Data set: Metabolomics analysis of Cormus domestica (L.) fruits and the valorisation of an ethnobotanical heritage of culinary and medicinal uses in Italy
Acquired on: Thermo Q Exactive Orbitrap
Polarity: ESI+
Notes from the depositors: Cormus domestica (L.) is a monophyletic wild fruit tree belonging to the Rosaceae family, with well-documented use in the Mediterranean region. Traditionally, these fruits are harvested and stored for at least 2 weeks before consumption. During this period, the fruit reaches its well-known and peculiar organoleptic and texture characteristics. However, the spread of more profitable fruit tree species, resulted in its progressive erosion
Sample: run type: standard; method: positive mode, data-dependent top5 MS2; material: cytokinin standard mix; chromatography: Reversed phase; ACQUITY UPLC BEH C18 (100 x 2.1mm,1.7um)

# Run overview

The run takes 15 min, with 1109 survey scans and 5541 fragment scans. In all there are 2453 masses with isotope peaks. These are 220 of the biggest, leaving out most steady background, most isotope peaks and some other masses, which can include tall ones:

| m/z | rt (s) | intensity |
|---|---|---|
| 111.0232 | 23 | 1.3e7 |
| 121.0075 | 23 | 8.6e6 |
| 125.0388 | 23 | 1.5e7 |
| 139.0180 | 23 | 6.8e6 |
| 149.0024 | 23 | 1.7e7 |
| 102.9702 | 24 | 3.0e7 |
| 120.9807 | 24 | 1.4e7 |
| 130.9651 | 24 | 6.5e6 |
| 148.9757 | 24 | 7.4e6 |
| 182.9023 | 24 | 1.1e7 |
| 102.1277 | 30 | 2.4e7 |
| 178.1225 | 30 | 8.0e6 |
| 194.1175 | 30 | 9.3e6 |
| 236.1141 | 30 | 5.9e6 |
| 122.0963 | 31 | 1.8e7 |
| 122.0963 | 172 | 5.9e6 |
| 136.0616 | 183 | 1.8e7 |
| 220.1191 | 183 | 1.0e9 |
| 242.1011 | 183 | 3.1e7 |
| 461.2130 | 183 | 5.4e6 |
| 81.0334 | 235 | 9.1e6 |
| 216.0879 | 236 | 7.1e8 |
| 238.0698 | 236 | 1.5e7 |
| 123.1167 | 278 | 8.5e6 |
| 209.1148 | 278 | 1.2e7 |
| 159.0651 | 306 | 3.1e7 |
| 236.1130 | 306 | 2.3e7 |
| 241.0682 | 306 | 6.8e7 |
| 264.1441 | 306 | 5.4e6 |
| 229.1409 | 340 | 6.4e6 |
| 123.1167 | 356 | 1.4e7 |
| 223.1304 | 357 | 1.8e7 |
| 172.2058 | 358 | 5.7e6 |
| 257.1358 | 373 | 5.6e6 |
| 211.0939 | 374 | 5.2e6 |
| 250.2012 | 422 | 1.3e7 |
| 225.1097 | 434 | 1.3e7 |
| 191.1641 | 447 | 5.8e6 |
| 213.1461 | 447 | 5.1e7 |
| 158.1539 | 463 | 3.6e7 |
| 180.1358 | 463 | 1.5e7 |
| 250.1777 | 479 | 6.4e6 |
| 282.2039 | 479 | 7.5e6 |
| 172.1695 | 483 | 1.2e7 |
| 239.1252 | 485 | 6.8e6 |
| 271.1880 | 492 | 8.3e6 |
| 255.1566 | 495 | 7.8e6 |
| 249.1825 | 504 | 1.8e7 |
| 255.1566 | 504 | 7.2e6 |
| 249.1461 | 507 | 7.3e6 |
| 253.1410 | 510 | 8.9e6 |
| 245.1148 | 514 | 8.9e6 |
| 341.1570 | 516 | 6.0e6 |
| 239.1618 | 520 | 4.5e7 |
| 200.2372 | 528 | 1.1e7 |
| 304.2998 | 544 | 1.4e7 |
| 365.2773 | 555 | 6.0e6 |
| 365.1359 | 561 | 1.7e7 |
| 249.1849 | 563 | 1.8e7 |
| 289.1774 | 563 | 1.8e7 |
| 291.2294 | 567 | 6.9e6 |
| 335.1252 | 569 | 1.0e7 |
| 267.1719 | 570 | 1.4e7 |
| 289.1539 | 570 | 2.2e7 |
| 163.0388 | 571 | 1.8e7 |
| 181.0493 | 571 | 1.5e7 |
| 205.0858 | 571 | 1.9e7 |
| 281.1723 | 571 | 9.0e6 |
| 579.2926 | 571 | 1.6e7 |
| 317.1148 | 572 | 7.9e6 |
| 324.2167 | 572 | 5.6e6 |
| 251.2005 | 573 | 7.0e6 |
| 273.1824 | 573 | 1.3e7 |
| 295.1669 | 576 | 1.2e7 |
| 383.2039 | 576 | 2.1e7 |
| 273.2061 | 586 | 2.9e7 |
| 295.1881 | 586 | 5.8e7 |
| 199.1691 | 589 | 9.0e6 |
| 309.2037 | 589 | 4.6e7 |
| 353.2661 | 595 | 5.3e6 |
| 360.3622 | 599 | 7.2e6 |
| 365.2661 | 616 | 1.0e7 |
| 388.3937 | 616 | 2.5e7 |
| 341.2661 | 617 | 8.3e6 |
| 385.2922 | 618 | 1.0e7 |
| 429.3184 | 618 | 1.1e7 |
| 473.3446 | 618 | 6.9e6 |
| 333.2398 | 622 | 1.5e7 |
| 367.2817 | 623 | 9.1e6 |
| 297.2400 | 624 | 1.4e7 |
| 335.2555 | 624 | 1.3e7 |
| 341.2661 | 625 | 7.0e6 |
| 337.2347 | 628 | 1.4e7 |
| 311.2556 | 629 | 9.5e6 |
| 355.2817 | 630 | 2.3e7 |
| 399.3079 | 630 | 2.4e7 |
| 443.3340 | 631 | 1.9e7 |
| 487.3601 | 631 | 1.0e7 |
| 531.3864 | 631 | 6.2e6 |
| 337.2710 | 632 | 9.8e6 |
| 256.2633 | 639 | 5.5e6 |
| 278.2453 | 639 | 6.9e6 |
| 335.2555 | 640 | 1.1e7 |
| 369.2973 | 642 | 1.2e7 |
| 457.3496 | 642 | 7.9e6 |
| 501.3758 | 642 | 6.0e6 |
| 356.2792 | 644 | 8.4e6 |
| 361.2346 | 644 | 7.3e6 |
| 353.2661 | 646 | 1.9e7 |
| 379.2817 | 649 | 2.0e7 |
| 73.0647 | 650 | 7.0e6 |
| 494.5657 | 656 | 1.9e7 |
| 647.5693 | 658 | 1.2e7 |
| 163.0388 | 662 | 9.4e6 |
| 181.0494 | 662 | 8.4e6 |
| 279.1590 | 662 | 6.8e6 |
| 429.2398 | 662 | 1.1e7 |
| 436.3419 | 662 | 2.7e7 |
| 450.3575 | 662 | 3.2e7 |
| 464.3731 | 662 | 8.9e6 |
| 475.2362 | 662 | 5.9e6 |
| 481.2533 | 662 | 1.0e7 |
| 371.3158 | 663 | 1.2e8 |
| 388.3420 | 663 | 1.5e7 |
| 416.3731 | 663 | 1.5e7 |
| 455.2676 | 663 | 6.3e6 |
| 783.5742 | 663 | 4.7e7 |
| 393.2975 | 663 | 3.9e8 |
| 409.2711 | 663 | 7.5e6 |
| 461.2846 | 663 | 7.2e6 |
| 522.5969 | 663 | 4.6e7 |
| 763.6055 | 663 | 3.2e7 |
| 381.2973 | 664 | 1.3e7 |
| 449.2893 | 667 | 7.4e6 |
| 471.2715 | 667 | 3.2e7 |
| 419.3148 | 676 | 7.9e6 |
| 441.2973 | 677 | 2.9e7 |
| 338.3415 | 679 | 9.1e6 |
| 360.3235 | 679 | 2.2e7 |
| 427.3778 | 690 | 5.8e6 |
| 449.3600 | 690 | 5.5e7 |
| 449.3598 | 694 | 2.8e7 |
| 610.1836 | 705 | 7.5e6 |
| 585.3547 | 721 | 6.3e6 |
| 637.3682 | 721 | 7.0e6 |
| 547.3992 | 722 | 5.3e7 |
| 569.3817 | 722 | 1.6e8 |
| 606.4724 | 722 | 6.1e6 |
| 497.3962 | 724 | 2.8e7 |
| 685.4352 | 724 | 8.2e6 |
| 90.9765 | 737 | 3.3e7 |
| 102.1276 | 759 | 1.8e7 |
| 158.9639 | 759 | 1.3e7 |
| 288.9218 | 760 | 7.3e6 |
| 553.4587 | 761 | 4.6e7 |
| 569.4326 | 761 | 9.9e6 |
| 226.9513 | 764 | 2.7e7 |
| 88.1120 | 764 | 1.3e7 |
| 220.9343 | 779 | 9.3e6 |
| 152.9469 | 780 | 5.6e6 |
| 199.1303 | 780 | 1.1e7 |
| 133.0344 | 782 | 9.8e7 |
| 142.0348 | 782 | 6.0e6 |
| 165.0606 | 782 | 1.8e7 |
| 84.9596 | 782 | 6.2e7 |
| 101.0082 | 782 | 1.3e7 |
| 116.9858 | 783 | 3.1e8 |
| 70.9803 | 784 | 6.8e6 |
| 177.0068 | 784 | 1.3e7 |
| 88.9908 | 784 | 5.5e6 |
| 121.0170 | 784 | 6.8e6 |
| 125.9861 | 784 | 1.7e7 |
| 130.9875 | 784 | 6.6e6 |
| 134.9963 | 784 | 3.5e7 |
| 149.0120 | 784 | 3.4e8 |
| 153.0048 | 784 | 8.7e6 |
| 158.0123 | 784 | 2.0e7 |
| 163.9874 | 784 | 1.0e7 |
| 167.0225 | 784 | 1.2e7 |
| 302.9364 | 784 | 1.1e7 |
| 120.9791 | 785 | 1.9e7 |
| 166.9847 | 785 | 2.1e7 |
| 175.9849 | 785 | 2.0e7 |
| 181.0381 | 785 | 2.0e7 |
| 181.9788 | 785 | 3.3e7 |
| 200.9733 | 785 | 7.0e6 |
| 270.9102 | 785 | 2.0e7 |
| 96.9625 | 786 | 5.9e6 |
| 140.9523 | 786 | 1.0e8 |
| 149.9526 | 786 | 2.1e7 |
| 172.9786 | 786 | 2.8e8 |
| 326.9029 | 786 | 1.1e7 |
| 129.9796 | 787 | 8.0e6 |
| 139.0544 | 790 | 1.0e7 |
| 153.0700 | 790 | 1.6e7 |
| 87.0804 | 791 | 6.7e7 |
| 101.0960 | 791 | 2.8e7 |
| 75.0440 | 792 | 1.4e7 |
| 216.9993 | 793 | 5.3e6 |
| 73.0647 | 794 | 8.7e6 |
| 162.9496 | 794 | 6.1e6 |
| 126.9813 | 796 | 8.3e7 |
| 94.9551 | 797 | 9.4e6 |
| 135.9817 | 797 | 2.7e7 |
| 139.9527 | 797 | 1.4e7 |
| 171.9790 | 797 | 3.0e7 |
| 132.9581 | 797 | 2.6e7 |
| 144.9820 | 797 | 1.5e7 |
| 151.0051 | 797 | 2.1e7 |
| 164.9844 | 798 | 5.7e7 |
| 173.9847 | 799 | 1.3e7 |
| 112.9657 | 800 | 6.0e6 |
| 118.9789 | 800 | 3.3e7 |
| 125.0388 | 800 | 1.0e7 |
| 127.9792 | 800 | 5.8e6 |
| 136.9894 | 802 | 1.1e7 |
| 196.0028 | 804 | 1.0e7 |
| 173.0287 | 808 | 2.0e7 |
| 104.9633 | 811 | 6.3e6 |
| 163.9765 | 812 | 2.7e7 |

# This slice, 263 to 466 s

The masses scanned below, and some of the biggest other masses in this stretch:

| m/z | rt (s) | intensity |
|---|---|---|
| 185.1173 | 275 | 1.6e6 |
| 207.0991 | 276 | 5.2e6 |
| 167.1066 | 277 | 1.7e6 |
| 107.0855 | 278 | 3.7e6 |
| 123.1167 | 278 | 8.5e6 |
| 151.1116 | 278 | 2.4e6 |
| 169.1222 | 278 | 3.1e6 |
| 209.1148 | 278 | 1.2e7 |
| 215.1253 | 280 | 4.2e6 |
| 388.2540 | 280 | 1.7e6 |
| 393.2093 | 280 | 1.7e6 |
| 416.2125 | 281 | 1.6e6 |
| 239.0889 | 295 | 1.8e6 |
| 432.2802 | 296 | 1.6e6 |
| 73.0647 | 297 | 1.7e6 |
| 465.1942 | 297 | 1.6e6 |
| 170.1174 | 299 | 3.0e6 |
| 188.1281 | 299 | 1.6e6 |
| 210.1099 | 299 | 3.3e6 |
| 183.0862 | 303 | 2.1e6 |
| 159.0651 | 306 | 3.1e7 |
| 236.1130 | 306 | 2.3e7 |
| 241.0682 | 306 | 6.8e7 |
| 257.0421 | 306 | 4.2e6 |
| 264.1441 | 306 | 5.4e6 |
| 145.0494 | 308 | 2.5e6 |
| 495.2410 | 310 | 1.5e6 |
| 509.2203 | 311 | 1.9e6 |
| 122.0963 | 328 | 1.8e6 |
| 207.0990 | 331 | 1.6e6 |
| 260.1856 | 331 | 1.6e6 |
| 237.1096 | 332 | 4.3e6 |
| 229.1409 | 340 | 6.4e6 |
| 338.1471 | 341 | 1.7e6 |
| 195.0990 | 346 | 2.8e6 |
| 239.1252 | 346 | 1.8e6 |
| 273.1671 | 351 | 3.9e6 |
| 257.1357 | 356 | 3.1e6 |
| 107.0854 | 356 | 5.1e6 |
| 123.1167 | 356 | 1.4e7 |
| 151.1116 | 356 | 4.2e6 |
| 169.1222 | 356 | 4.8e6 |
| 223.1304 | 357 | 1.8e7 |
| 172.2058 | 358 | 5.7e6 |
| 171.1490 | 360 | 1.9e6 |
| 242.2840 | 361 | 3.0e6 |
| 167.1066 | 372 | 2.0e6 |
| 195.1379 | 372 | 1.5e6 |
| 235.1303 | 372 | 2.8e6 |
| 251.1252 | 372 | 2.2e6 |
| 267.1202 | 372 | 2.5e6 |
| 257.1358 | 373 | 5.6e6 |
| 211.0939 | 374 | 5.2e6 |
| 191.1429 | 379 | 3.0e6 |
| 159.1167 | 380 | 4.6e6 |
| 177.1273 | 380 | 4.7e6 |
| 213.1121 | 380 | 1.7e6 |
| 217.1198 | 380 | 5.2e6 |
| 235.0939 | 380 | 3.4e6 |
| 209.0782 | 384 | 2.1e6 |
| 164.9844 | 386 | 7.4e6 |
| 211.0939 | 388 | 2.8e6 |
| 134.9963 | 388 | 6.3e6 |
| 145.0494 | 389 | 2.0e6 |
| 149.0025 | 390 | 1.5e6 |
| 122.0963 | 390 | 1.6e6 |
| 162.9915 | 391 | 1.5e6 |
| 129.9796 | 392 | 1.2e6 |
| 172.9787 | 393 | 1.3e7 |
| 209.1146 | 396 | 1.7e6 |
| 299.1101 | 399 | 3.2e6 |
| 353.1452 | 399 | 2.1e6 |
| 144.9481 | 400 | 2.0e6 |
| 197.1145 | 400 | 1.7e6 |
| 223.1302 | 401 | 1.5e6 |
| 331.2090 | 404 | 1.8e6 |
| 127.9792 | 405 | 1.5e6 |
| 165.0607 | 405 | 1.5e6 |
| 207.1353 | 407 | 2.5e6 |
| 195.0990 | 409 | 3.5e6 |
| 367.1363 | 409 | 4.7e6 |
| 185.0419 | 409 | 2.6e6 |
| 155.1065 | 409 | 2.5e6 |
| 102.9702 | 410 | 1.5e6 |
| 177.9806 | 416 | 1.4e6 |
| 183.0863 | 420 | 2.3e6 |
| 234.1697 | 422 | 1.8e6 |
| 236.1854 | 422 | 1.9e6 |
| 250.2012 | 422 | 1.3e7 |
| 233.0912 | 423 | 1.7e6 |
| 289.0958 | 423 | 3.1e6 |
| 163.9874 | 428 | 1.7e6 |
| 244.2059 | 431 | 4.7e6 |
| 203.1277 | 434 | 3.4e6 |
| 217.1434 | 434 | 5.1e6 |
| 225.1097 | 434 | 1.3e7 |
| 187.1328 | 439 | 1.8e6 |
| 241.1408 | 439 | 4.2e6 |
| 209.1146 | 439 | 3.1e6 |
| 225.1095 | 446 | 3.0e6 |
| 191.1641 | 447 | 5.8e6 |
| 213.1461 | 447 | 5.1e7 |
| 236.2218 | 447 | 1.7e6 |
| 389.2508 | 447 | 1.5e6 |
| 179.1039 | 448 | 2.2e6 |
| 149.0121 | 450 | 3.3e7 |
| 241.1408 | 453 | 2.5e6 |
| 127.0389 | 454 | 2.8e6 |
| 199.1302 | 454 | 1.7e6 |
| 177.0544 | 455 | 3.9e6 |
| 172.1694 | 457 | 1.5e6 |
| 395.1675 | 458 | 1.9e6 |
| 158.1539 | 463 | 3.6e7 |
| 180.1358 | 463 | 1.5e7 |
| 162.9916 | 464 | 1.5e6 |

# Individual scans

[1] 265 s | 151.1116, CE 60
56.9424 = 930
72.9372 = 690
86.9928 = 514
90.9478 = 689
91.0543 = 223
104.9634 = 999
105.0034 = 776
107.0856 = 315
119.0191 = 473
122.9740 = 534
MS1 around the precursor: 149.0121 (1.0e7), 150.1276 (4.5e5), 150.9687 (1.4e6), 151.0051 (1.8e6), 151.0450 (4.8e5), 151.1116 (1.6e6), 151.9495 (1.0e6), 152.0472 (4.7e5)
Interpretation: Ion formula probably C10H15O+. This scan alone may not settle the call. Some main peaks are unassigned, so the spectrum may be mixed. The spectrum may be mixed.

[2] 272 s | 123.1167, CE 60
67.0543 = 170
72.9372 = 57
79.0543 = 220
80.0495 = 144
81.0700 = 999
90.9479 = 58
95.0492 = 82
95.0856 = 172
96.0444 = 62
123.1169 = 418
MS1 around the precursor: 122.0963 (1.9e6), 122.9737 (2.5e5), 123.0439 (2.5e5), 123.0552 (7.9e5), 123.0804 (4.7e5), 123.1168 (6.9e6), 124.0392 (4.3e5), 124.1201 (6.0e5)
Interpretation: Composition C9H15+; not identified further. Confidence 1.00.
Peaks:
67.0543: C5H7+
79.0543: C6H7+
81.0700: C6H9+
95.0856: C7H11+
123.1169: C9H15+ (precursor)

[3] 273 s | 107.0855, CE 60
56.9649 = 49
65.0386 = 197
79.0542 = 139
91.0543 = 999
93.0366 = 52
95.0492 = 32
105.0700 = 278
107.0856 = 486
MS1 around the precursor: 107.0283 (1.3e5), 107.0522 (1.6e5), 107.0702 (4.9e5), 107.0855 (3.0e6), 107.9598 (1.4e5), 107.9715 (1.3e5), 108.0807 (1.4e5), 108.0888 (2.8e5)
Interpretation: Composition C8H11+; not identified further. Confidence 1.00.
Peaks:
65.0386: C5H5+
79.0542: C6H7+
91.0543: C7H7+
107.0856: C8H11+ (precursor)

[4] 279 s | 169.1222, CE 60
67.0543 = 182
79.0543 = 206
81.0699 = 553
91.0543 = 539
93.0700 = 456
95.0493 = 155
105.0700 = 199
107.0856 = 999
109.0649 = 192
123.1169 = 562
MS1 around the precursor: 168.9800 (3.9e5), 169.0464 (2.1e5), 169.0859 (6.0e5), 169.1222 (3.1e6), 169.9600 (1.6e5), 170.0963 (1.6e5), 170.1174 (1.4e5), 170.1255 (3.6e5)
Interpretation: C10H17O2+; most likely C10H16O2 as [M+H]+. No structure assigned. Confidence 0.98.
Peaks:
67.0543: C5H7+
79.0543: C6H7+
81.0699: C6H9+
91.0543: C7H7+
93.0700: C7H9+
95.0493: C6H7O+
105.0700: C8H9+
107.0856: C8H11+
109.0649: C7H9O+
123.1169: C9H15+

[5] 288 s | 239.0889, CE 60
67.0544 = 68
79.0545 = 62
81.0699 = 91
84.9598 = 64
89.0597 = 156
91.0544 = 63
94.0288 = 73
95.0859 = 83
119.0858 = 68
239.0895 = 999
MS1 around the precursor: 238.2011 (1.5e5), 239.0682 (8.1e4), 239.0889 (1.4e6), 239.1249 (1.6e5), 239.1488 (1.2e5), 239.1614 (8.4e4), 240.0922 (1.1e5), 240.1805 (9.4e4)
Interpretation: Composition C10H16NaO5+; not identified further. This ion alone may not settle the call. Confidence 0.96.
Peaks:
67.0544: C5H7+
79.0545: C6H7+
81.0699: C6H9+
89.0597: C4H9O2+
91.0544: C7H7+
95.0859: C7H11+
119.0858: C9H11+
239.0895: C10H16NaO5+ (precursor)

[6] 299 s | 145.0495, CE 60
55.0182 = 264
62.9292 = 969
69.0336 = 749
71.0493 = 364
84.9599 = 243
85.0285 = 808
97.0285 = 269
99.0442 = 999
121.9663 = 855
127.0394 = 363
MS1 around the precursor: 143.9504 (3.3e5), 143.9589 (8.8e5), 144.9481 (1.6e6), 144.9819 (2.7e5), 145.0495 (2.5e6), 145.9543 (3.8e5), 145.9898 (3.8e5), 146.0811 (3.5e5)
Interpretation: Composition C6H9O4+; not identified further. Confidence 1.00.
Peaks:
55.0182: C3H3O+
69.0336: C4H5O+
71.0493: C4H7O+
85.0285: C4H5O2+
97.0285: C5H5O2+
99.0442: C5H7O2+
127.0394: C6H7O3+

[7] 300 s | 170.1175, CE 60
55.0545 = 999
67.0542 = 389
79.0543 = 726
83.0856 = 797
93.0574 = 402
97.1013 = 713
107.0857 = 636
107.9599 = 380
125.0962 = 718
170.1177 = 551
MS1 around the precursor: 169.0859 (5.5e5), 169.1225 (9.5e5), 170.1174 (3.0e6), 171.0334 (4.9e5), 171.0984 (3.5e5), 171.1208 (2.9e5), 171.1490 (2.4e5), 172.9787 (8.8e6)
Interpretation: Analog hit: Azelaic acid | O=C(O)CCCCCCCC(=O)O | [M+H-H2O]+ | delta -0.9840 | +HN -O. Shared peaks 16, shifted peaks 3. Ion formula C9H16NO2+. The link is tentative.
Peaks:
55.0545: C4H7+
67.0542: C5H7+
79.0543: C6H7+
83.0856: C6H11+
97.1013: C7H13+
107.0857: C8H11+
125.0962: C8H13O+
170.1177: C9H16NO2+ (precursor)

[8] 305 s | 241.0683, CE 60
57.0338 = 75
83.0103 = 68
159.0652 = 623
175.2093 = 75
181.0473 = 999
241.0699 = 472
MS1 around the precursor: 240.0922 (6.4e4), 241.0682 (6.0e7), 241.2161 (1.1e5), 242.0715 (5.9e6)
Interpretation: triacetin, CC(=O)OCC(COC(C)=O)OC(C)=O; C9H14O6, [M+Na]+. No standard was run. Confidence 0.90. Class: Glycerolipids.
Peaks:
57.0338: C3H5O+
83.0103: C2H4NaO2+
159.0652: C7H11O4+
181.0473: C7H10NaO4+
241.0699: C9H14NaO6+ (precursor)
Possible structures for C9H14O6 [M+Na]+ (probability):
0.90 triacetin, CC(=O)OCC(COC(C)=O)OC(C)=O
0.10 not listed

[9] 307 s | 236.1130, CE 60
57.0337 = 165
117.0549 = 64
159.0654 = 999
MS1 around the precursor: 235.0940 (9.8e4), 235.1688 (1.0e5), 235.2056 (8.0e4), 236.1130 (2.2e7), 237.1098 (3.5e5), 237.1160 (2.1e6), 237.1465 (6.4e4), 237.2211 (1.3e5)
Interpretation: Elutes with scan 8, and together they fit one molecule, C9H14O6, as [M+Na]+ there and [M+NH4]+ here. Likely triacetin, CC(=O)OCC(COC(C)=O)OC(C)=O (C9H14O6, [M+NH4]+). Confidence 0.79.
Peaks:
57.0337: C3H5O+
117.0549: C5H9O3+
159.0654: C7H11O4+
Possible structures for C9H14O6 [M+NH4]+ (probability):
0.79 triacetin, CC(=O)OCC(COC(C)=O)OC(C)=O
0.21 not listed

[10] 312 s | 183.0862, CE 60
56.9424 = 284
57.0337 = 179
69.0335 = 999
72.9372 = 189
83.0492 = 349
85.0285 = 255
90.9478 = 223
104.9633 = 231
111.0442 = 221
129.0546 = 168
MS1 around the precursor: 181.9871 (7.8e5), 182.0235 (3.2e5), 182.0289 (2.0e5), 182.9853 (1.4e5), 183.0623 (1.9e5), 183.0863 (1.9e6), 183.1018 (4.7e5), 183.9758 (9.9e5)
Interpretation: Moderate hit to Mannitol, OCC(O)C(O)C(O)C(O)CO; C6H14O6 as [M+H]+. The formula is firmer than the structure. Class: Organic oxygen compounds > Organooxygen compounds.
Peaks:
57.0337: C3H5O+
69.0335: C4H5O+
83.0492: C5H7O+
85.0285: C4H5O2+
111.0442: C6H7O2+
129.0546: C6H9O3+

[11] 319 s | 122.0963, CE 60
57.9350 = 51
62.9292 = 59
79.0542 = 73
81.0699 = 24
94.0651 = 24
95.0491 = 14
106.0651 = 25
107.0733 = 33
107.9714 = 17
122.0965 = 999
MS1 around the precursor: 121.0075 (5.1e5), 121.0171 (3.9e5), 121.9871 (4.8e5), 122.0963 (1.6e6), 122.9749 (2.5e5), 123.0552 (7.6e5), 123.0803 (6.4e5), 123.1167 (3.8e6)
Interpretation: Composition C8H12N+; not identified further. Confidence 1.00. Class: Pyridines and derivatives.
Peaks:
79.0542: C6H7+
81.0699: C6H9+
94.0651: C6H8N+
106.0651: C7H8N+
107.0733: C7H9N+•
122.0965: C8H12N+ (precursor)

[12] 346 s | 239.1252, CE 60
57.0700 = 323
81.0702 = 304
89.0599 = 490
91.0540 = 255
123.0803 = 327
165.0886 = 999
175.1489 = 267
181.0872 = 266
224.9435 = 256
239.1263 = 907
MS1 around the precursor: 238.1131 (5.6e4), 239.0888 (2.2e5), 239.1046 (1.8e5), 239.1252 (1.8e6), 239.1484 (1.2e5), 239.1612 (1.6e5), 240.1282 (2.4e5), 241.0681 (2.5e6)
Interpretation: Composition C11H20NaO4+; not identified further. This ion alone may not settle the call. Confidence 0.94.
Peaks:
57.0700: C4H9+
81.0702: C6H9+
89.0599: C4H9O2+
91.0540: C7H7+
123.0803: C8H11O+
165.0886: C8H14NaO2+
239.1263: C11H20NaO4+ (precursor)

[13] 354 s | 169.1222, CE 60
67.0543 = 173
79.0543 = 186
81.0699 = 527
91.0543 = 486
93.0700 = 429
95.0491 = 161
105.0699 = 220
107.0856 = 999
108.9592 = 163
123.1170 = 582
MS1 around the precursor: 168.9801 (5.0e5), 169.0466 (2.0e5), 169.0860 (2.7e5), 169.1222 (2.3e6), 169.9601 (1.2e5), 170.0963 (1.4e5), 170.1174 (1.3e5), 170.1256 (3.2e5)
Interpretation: C10H17O2+; most likely C10H16O2 as [M+H]+. No structure assigned. Confidence 0.98.
Peaks:
67.0543: C5H7+
79.0543: C6H7+
81.0699: C6H9+
91.0543: C7H7+
93.0700: C7H9+
95.0491: C6H7O+
105.0699: C8H9+
107.0856: C8H11+
123.1170: C9H15+

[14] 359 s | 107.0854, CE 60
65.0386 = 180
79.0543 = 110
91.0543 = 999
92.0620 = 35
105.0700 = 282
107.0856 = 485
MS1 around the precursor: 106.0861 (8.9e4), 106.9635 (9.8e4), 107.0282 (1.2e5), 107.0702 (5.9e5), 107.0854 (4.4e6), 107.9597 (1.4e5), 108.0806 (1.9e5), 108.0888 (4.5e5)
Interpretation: Composition C8H11+; not identified further. Confidence 1.00.
Peaks:
65.0386: C5H5+
79.0543: C6H7+
91.0543: C7H7+
107.0856: C8H11+ (precursor)

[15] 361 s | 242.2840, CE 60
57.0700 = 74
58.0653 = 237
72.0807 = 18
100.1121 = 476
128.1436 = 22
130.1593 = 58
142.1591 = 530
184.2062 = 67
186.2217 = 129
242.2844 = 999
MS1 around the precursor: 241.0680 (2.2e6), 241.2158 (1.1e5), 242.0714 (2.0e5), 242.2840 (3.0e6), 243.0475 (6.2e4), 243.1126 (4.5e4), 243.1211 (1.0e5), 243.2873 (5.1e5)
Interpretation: C16H36N, seen as [M]+. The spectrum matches Tetrabutylammonium, CCCC[N+](CCCC)(CCCC)CCCC (MSI level 2). Belongs to Organic nitrogen compounds > Organonitrogen compounds.
Peaks:
58.0653: C3H8N+
72.0807: C4H10N+
100.1121: C6H14N+
128.1436: C8H18N+
130.1593: C8H20N+
142.1591: C9H20N+
184.2062: C12H26N+
186.2217: C12H28N+
242.2844: C16H36N+ (precursor)

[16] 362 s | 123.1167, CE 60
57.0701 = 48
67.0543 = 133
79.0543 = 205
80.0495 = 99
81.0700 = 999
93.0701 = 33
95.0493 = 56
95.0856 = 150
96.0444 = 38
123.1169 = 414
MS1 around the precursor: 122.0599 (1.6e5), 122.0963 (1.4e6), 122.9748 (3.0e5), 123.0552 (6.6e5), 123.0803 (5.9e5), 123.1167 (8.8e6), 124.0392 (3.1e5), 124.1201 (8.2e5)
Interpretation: Composition C9H15+; not identified further. Confidence 1.00.
Peaks:
57.0701: C4H9+
67.0543: C5H7+
79.0543: C6H7+
81.0700: C6H9+
95.0856: C7H11+
123.1169: C9H15+ (precursor)

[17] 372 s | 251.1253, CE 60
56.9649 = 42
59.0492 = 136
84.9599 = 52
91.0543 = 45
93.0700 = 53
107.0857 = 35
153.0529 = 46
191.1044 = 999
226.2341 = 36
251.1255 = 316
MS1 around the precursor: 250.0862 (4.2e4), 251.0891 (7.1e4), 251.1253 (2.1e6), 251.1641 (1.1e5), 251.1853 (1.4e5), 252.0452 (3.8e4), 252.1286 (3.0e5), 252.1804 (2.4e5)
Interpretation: C12H20NaO4+; most likely C12H20O4 as [M+Na]+. No structure assigned. Confidence 0.93.
Peaks:
59.0492: C3H7O+
91.0543: C7H7+
93.0700: C7H9+
153.0529: C6H10NaO3+
191.1044: C10H16NaO2+
251.1255: C12H20NaO4+ (precursor)

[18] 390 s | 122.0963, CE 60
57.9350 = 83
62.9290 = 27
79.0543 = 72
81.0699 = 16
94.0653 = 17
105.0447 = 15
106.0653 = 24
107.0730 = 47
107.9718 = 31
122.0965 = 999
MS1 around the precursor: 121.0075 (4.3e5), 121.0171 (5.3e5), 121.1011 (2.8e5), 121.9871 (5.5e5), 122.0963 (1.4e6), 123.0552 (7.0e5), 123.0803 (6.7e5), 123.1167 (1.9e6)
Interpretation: C8H12N+; most likely C8H11N as [M+H]+. No structure assigned. Confidence 0.78. Class: Pyridines and derivatives.
Peaks:
79.0543: C6H7+
81.0699: C6H9+
94.0653: C6H8N+
106.0653: C7H8N+
107.0730: C7H9N+•
122.0965: C8H12N+ (precursor)
Possible structures for C8H11N [M+H]+ (probability):
0.43 2,4,6-Trimethylpyridine, Cc1cc(C)nc(C)c1
0.04 2,3,6-trimethylpyridine, Cc1ccc(C)c(C)n1
0.53 not listed

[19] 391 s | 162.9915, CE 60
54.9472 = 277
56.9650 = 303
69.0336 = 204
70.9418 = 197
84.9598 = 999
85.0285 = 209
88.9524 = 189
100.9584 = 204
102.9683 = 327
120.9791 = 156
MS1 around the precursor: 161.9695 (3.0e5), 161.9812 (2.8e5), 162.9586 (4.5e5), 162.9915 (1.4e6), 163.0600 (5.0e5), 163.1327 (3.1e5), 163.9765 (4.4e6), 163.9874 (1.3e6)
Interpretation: Likely inorganic or metal-containing ion. Confidence 0.80. The spectrum may be mixed.

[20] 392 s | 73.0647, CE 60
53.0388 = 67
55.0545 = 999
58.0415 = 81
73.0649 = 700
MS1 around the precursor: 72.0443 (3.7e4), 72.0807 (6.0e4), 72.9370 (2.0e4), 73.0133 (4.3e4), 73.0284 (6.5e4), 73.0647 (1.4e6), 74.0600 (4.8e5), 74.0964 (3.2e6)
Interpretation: C4H9O+; most likely C4H8O as [M+H]+. No structure assigned. Confidence 0.95. Class: Organooxygen compounds.
Peaks:
55.0545: C4H7+
73.0649: C4H9O+ (precursor)
Possible structures for C4H8O [M+H]+ (probability):
0.29 Butanone, CCC(C)=O
0.11 2-methylpropanal, CC(C)C=O
0.60 not listed

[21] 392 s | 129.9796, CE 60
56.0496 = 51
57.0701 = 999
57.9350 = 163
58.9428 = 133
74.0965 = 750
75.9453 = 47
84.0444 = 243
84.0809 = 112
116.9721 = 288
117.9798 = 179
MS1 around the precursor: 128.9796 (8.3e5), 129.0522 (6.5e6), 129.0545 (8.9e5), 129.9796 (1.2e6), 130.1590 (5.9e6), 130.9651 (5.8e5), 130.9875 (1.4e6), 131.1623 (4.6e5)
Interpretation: No confident formula. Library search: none. The spectrum may be mixed.

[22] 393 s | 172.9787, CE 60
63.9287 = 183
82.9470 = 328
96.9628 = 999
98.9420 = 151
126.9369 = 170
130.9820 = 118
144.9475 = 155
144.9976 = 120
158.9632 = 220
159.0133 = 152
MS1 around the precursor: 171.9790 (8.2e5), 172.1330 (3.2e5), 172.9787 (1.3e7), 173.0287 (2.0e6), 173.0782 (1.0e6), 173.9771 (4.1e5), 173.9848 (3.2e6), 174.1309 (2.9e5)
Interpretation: Likely inorganic or metal-containing ion. Confidence 0.80.

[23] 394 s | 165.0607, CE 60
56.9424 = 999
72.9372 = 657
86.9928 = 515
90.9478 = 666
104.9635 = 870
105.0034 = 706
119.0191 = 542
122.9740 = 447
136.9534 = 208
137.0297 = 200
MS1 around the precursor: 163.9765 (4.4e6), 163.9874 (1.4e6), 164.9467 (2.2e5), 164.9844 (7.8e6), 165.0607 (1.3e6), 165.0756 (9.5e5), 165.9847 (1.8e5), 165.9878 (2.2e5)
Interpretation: Likely magnesium adduct ion: MgC4H13O5+. This scan alone may not settle the call. Confidence 0.81. The spectrum may be mixed.

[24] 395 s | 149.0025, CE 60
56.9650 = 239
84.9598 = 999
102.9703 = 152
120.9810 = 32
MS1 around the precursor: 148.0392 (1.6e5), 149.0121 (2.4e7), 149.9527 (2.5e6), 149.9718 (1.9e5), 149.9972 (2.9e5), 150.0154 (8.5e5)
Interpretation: Likely inorganic or metal-containing ion. Confidence 0.80. The spectrum may be mixed.

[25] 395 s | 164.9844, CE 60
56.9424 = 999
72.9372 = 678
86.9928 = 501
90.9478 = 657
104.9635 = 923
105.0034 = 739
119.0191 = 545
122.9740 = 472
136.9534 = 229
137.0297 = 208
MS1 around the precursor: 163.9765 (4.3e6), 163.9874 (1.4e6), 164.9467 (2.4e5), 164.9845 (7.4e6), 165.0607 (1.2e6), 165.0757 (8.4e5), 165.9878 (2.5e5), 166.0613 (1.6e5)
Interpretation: Likely inorganic or metal-containing ion. Confidence 0.80.

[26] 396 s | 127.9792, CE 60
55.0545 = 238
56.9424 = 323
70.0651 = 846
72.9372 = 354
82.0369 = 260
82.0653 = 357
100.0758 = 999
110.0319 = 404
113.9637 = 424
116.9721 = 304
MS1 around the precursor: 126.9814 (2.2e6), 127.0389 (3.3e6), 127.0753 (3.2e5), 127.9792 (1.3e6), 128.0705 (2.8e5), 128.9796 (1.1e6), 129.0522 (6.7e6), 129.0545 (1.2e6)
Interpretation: No confident formula. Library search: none. The spectrum may be mixed.

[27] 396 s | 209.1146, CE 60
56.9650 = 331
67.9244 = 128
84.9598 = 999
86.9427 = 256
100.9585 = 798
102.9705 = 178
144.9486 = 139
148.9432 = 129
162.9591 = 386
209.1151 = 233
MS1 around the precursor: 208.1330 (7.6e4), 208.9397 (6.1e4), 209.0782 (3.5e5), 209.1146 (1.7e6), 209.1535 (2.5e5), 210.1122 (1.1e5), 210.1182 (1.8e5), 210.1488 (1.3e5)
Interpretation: Ion formula probably C10H18NaO3+. Some main peaks are unassigned, so the spectrum may be mixed.

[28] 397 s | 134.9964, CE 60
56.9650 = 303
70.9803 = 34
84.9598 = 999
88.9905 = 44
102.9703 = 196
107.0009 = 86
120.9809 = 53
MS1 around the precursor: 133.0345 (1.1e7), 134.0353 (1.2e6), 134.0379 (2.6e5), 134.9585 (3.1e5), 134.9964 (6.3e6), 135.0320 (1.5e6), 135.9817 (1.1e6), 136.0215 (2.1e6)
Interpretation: Likely calcium adduct ion: CaC2H7O4+. Confidence 0.78.

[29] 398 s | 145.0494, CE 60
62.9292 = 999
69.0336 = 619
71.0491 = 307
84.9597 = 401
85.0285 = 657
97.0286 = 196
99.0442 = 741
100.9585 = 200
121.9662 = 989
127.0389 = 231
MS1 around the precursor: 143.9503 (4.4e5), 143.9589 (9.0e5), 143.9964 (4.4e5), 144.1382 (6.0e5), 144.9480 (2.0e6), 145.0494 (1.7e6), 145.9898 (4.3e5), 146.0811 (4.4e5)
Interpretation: Composition C6H9O4+; not identified further. Confidence 1.00. The spectrum may be mixed.
Peaks:
69.0336: C4H5O+
71.0491: C4H7O+
85.0285: C4H5O2+
97.0286: C5H5O2+
99.0442: C5H7O2+
127.0389: C6H7O3+

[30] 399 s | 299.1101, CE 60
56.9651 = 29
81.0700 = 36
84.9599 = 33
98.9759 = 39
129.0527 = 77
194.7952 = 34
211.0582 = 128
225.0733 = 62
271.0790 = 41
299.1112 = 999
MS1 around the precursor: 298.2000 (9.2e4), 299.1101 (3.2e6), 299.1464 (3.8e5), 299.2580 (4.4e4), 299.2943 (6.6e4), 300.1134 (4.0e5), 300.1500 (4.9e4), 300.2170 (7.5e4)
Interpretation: [M+Na]+ of C12H20O7; a weak lead is Triethyl citrate, CCOC(=O)CC(O)(CC(=O)OCC)C(=O)OCC or something close to it. Confidence 0.55.
Peaks:
81.0700: C6H9+
129.0527: C4H10NaO3+
211.0582: C8H12NaO5+
225.0733: C9H14NaO5+
271.0790: C10H16NaO7+
299.1112: C12H20NaO7+ (precursor)
Possible structures for C12H20O7 [M+Na]+ (probability):
0.33 Triethyl citrate, CCOC(=O)CC(O)(CC(=O)OCC)C(=O)OCC
0.67 not listed

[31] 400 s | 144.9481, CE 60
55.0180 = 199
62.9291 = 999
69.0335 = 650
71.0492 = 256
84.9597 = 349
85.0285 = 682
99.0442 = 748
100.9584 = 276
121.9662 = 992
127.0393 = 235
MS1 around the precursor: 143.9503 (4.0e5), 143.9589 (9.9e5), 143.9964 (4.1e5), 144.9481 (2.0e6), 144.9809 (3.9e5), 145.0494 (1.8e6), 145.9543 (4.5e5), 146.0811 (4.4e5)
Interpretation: Likely inorganic or metal-containing ion. This scan alone may not settle the call. Confidence 0.78. The spectrum may be mixed.

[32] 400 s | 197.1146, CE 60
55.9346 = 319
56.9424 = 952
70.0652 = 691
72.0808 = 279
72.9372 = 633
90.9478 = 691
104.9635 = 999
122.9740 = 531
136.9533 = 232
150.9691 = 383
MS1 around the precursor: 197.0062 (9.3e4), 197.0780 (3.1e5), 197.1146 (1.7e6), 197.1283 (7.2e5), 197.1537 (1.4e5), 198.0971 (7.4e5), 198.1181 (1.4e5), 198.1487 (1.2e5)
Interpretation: No confident formula. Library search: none.

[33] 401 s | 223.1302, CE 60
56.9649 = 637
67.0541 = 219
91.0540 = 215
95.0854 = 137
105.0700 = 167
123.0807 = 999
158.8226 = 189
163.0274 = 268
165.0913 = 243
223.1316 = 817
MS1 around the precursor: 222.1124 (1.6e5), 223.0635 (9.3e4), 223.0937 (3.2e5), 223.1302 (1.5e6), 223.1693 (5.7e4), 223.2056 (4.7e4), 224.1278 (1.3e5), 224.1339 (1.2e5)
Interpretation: Ion formula probably C11H20NaO3+. This scan alone may not settle the call. Confidence 0.75.
Peaks:
67.0541: C5H7+
91.0540: C7H7+
95.0854: C7H11+
105.0700: C8H9+
123.0807: C8H11O+
223.1316: C11H20NaO3+ (precursor)

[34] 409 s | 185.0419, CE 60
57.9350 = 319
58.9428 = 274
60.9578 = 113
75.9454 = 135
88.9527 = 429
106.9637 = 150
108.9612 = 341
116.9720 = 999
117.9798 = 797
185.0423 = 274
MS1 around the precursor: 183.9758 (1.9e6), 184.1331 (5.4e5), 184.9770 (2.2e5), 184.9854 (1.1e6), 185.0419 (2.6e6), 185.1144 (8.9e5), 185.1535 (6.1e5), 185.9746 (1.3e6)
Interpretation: Ion formula probably C6H10NaO5+. Some main peaks are unassigned, so the spectrum may be mixed. The spectrum may be mixed.

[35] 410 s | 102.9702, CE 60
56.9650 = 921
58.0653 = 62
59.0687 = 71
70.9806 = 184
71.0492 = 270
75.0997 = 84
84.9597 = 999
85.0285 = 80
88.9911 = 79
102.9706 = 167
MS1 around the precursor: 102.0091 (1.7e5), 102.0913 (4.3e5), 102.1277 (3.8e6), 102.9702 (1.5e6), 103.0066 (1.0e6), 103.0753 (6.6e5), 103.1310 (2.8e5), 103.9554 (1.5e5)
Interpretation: Likely calcium adduct ion: CaCH3O3+. Confidence 0.91. The spectrum may be mixed.

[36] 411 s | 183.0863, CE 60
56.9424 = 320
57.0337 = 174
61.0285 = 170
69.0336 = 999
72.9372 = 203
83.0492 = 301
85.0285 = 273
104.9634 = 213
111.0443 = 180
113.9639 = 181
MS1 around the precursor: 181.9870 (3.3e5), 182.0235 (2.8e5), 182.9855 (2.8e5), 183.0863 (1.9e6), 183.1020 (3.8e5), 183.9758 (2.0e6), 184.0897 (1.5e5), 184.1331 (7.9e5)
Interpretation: [M+H]+ of C6H14O6; probably Mannitol, OCC(O)C(O)C(O)C(O)CO or a near isomer. Confidence 0.78.
Peaks:
57.0337: C3H5O+
61.0285: C2H5O2+
69.0336: C4H5O+
83.0492: C5H7O+
85.0285: C4H5O2+
111.0443: C6H7O2+

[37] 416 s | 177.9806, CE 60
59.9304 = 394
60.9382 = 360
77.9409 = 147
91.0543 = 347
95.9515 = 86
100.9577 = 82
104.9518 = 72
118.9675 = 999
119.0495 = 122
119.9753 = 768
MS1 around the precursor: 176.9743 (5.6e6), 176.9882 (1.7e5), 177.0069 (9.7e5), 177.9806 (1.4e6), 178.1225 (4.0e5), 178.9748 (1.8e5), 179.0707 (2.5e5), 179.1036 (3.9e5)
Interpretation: Likely inorganic or metal-containing ion. Confidence 0.80.

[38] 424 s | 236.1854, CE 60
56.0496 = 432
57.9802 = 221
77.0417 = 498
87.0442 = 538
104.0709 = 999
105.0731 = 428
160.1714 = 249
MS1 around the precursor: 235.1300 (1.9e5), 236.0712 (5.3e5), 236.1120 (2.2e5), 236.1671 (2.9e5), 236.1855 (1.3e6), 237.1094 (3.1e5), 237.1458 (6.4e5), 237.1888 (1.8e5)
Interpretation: No confident formula. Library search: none.

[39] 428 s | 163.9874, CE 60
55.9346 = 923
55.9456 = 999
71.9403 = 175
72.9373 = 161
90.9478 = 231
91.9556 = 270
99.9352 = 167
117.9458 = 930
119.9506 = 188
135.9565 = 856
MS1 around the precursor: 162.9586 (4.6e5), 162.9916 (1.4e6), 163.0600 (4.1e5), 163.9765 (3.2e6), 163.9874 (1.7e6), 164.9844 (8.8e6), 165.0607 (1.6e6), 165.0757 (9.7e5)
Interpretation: Likely inorganic or metal-containing ion. Confidence 0.80. The spectrum may be mixed.

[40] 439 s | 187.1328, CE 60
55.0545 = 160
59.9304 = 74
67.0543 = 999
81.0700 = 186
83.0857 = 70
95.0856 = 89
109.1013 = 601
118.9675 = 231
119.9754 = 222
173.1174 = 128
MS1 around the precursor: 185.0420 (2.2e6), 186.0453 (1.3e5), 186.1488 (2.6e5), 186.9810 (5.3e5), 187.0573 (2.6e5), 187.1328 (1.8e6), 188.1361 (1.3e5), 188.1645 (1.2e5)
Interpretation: C10H19O3+; most likely C10H18O3 as [M+H]+. No structure assigned. Confidence 0.95.
Peaks:
55.0545: C4H7+
67.0543: C5H7+
81.0700: C6H9+
83.0857: C6H11+
95.0856: C7H11+
109.1013: C8H13+
173.1174: C9H17O3+
Possible structures for C10H18O3 [M+H]+ (probability):
0.33 Methyl 9-oxononanoate, COC(=O)CCCCCCCC=O
0.67 not listed

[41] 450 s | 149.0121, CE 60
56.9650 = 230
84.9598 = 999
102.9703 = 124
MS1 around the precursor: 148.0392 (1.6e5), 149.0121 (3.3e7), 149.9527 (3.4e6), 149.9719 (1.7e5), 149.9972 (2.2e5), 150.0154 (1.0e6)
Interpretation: Likely calcium adduct ion: CaC3H9O4+. Confidence 0.96.

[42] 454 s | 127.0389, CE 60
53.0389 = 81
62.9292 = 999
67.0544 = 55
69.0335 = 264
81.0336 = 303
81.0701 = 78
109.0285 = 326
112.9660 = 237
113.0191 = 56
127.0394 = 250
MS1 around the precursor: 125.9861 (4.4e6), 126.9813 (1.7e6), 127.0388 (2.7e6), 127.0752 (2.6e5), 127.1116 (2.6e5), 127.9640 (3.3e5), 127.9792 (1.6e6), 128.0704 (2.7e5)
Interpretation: Composition C6H7O3+; not identified further. Some main peaks are unassigned, so the spectrum may be mixed. The spectrum may be mixed.

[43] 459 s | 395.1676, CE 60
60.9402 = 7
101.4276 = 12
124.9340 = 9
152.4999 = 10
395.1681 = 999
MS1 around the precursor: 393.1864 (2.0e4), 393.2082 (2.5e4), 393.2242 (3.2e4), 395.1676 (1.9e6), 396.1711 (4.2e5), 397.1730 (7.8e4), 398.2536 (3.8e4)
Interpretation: Ion formula probably C18H28NaO8+. This scan alone may not settle the call.

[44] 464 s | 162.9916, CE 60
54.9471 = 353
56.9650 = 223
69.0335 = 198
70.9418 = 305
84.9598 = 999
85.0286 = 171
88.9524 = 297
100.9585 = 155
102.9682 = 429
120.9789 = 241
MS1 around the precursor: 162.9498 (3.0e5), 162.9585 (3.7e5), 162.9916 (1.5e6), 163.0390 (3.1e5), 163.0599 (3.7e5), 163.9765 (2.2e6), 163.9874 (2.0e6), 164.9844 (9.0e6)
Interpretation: Likely inorganic or metal-containing ion. Confidence 0.80. The spectrum may be mixed.

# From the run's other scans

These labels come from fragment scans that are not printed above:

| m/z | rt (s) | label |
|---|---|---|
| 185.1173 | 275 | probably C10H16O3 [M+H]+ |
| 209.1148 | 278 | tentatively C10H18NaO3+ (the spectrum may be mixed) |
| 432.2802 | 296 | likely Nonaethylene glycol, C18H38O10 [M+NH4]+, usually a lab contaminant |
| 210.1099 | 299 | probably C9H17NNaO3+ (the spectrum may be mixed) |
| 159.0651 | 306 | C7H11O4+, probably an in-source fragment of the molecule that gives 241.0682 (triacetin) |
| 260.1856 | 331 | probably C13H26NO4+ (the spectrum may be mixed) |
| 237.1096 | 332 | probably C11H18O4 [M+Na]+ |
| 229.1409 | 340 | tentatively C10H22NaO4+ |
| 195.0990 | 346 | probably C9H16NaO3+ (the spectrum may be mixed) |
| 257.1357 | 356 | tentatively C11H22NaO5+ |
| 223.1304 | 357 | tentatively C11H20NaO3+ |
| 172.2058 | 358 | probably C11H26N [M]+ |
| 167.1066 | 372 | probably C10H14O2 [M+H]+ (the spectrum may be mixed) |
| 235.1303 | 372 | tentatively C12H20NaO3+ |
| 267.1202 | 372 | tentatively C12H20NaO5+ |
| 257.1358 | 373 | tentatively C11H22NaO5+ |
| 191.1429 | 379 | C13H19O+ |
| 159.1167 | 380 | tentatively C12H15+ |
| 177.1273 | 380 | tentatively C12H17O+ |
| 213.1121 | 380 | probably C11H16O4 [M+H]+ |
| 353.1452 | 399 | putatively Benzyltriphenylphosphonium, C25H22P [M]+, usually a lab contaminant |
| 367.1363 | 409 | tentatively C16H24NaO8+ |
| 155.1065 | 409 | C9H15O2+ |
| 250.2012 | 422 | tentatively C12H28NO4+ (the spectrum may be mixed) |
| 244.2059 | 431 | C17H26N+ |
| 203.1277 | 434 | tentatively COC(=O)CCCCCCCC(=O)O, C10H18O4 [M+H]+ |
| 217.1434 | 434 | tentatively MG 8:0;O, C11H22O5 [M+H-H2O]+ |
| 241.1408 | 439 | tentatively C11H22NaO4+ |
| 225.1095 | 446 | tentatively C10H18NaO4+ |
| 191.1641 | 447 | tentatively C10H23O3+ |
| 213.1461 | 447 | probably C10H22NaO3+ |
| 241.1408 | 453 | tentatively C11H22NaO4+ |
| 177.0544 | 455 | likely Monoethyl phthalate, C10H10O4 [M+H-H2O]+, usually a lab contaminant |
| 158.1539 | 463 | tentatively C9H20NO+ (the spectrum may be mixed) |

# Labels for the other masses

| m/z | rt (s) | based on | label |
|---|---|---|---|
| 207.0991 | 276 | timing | probably [M+Na]+ of the molecule that gives 185.1173 (C10H16O3) |
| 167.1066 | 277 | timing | probably [M+H-H2O]+ of the molecule that gives 185.1173 (C10H16O3) |
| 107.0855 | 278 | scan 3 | C8H11+ |
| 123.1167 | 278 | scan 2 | C9H15+ |
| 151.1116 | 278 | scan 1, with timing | probably [M+H-H2O]+ of the molecule that gives 169.1222 (C10H16O2) |
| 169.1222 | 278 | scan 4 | probably C10H16O2 [M+H]+ |
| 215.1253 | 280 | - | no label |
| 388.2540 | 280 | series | probably a PEG-type polymer or detergent, in a series with steps of C2H4O |
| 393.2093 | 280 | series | probably a PEG-type polymer or detergent, in a series with steps of C2H4O |
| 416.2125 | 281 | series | probably a PEG-type polymer or detergent, in a series with steps of C2H4O |
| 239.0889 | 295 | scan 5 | probably C10H16NaO5+ |
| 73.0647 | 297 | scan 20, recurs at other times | probably C4H8O [M+H]+ (perhaps background, or a peak's tail) |
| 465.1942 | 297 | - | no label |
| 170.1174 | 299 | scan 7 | C9H16NO2+ |
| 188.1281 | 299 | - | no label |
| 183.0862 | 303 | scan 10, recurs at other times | tentatively Mannitol or an isomer, C6H14O6 [M+H]+ (perhaps background, or a peak's tail) |
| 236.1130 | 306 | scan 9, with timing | probably [M+NH4]+ of the molecule that gives 241.0682 (triacetin) |
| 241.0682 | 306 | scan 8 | triacetin, C9H14O6 [M+Na]+ |
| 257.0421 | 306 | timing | probably [M+K]+ of the molecule that gives 241.0682 (triacetin) |
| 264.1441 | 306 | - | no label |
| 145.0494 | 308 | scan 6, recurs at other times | C6H9O4+ (perhaps background, or a peak's tail) |
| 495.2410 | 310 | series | probably a PEG-type polymer or detergent, in a series with steps of C2H4O |
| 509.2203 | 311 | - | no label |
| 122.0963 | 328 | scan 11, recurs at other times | C8H12N+ (perhaps background, or a peak's tail) |
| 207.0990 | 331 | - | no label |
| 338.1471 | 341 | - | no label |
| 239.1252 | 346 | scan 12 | probably C11H20NaO4+ |
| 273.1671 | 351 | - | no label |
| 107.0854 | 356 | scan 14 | C8H11+ |
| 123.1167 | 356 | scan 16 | C9H15+ |
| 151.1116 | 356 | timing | probably [M+H-H2O]+ of the molecule that gives 169.1222 (C10H16O2) |
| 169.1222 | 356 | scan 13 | probably C10H16O2 [M+H]+ |
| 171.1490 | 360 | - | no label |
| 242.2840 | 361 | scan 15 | putatively Tetrabutylammonium, C16H36N [M]+, usually a lab contaminant |
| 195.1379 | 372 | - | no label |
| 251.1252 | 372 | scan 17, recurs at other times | probably C12H20O4 [M+Na]+ (perhaps background, or a peak's tail) |
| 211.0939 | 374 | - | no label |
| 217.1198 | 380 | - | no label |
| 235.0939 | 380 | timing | probably [M+Na]+ of the molecule that gives 213.1121 (C11H16O4) |
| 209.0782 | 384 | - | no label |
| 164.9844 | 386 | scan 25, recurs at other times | probably an inorganic or metal-containing ion (perhaps background, or a peak's tail) |
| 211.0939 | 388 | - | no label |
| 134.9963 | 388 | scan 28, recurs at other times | probably a calcium adduct ion (perhaps background, or a peak's tail) |
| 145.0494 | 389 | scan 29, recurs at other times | C6H9O4+ (the spectrum may be mixed) (perhaps background, or a peak's tail) |
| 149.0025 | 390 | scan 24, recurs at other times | probably an inorganic or metal-containing ion (perhaps background, or a peak's tail) |
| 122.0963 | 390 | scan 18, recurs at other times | probably C8H11N [M+H]+ (perhaps background, or a peak's tail) |
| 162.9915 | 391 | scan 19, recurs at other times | probably an inorganic or metal-containing ion (perhaps background, or a peak's tail) |
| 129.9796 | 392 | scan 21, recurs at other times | no label (perhaps background, or a peak's tail) |
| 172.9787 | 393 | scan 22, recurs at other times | probably an inorganic or metal-containing ion (perhaps background, or a peak's tail) |
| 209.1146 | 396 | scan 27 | tentatively C10H18NaO3+ (the spectrum may be mixed) |
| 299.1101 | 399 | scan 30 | tentatively Triethyl citrate or an isomer, C12H20O7 [M+Na]+, usually a lab contaminant |
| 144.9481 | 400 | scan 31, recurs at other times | probably an inorganic or metal-containing ion (perhaps background, or a peak's tail) |
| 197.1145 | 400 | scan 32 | no label |
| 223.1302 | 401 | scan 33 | tentatively C11H20NaO3+ |
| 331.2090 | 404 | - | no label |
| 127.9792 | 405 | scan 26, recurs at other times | no label (perhaps background, or a peak's tail) |
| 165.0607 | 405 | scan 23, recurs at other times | probably a magnesium adduct ion (perhaps background, or a peak's tail) |
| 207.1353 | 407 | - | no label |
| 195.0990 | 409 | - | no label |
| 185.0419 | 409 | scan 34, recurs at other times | tentatively C6H10NaO5+ (the spectrum may be mixed) (perhaps background, or a peak's tail) |
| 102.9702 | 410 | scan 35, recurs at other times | probably a calcium adduct ion (perhaps background, or a peak's tail) |
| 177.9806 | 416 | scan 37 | probably an inorganic or metal-containing ion |
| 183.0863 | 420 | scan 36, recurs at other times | likely Mannitol or an isomer, C6H14O6 [M+H]+ (perhaps background, or a peak's tail) |
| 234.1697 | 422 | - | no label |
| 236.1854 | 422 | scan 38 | no label |
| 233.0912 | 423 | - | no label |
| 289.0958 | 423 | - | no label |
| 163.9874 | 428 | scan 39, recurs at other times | probably an inorganic or metal-containing ion (perhaps background, or a peak's tail) |
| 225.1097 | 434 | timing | probably [M+Na]+ of the molecule that gives 203.1277 (tentatively COC(=O)CCCCCCCC(=O)O) |
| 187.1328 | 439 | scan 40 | probably C10H18O3 [M+H]+ |
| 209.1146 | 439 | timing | probably [M+Na]+ of the molecule that gives 187.1328 (C10H18O3) |
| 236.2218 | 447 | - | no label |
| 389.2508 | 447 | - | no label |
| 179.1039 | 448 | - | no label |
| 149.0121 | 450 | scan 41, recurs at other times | probably a calcium adduct ion (perhaps background, or a peak's tail) |
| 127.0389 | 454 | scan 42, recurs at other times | probably C6H7O3+ (the spectrum may be mixed) (perhaps background, or a peak's tail) |
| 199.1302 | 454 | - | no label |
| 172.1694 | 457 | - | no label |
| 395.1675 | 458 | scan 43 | tentatively C18H28NaO8+ |
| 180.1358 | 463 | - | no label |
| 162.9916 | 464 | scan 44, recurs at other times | probably an inorganic or metal-containing ion (perhaps background, or a peak's tail) |

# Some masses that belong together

- At 275 s, 3 masses probably come from one molecule, C10H16O3: 185.1173 [M+H]+, 207.0991 [M+Na]+ and 167.1066 [M+H-H2O]+.
- At 278 s, 2 masses probably come from one molecule, C10H16O2: 169.1222 [M+H]+ and 151.1116 [M+H-H2O]+.
- At 306 s, 4 masses probably come from one molecule, triacetin (C9H14O6): 241.0682 [M+Na]+, 236.1130 [M+NH4]+, 257.0421 [M+K]+ and 159.0651 fragment.
- At 356 s, 2 masses probably come from one molecule, C10H16O2: 169.1222 [M+H]+ and 151.1116 [M+H-H2O]+.
- At 380 s, 2 masses probably come from one molecule, C11H16O4: 213.1121 [M+H]+ and 235.0939 [M+Na]+.
- At 434 s, 2 masses probably come from one molecule, tentatively COC(=O)CCCCCCCC(=O)O (C10H18O4): 203.1277 [M+H]+ and 225.1097 [M+Na]+.
- At 439 s, 2 masses probably come from one molecule, C10H18O3: 187.1328 [M+H]+ and 209.1146 [M+Na]+.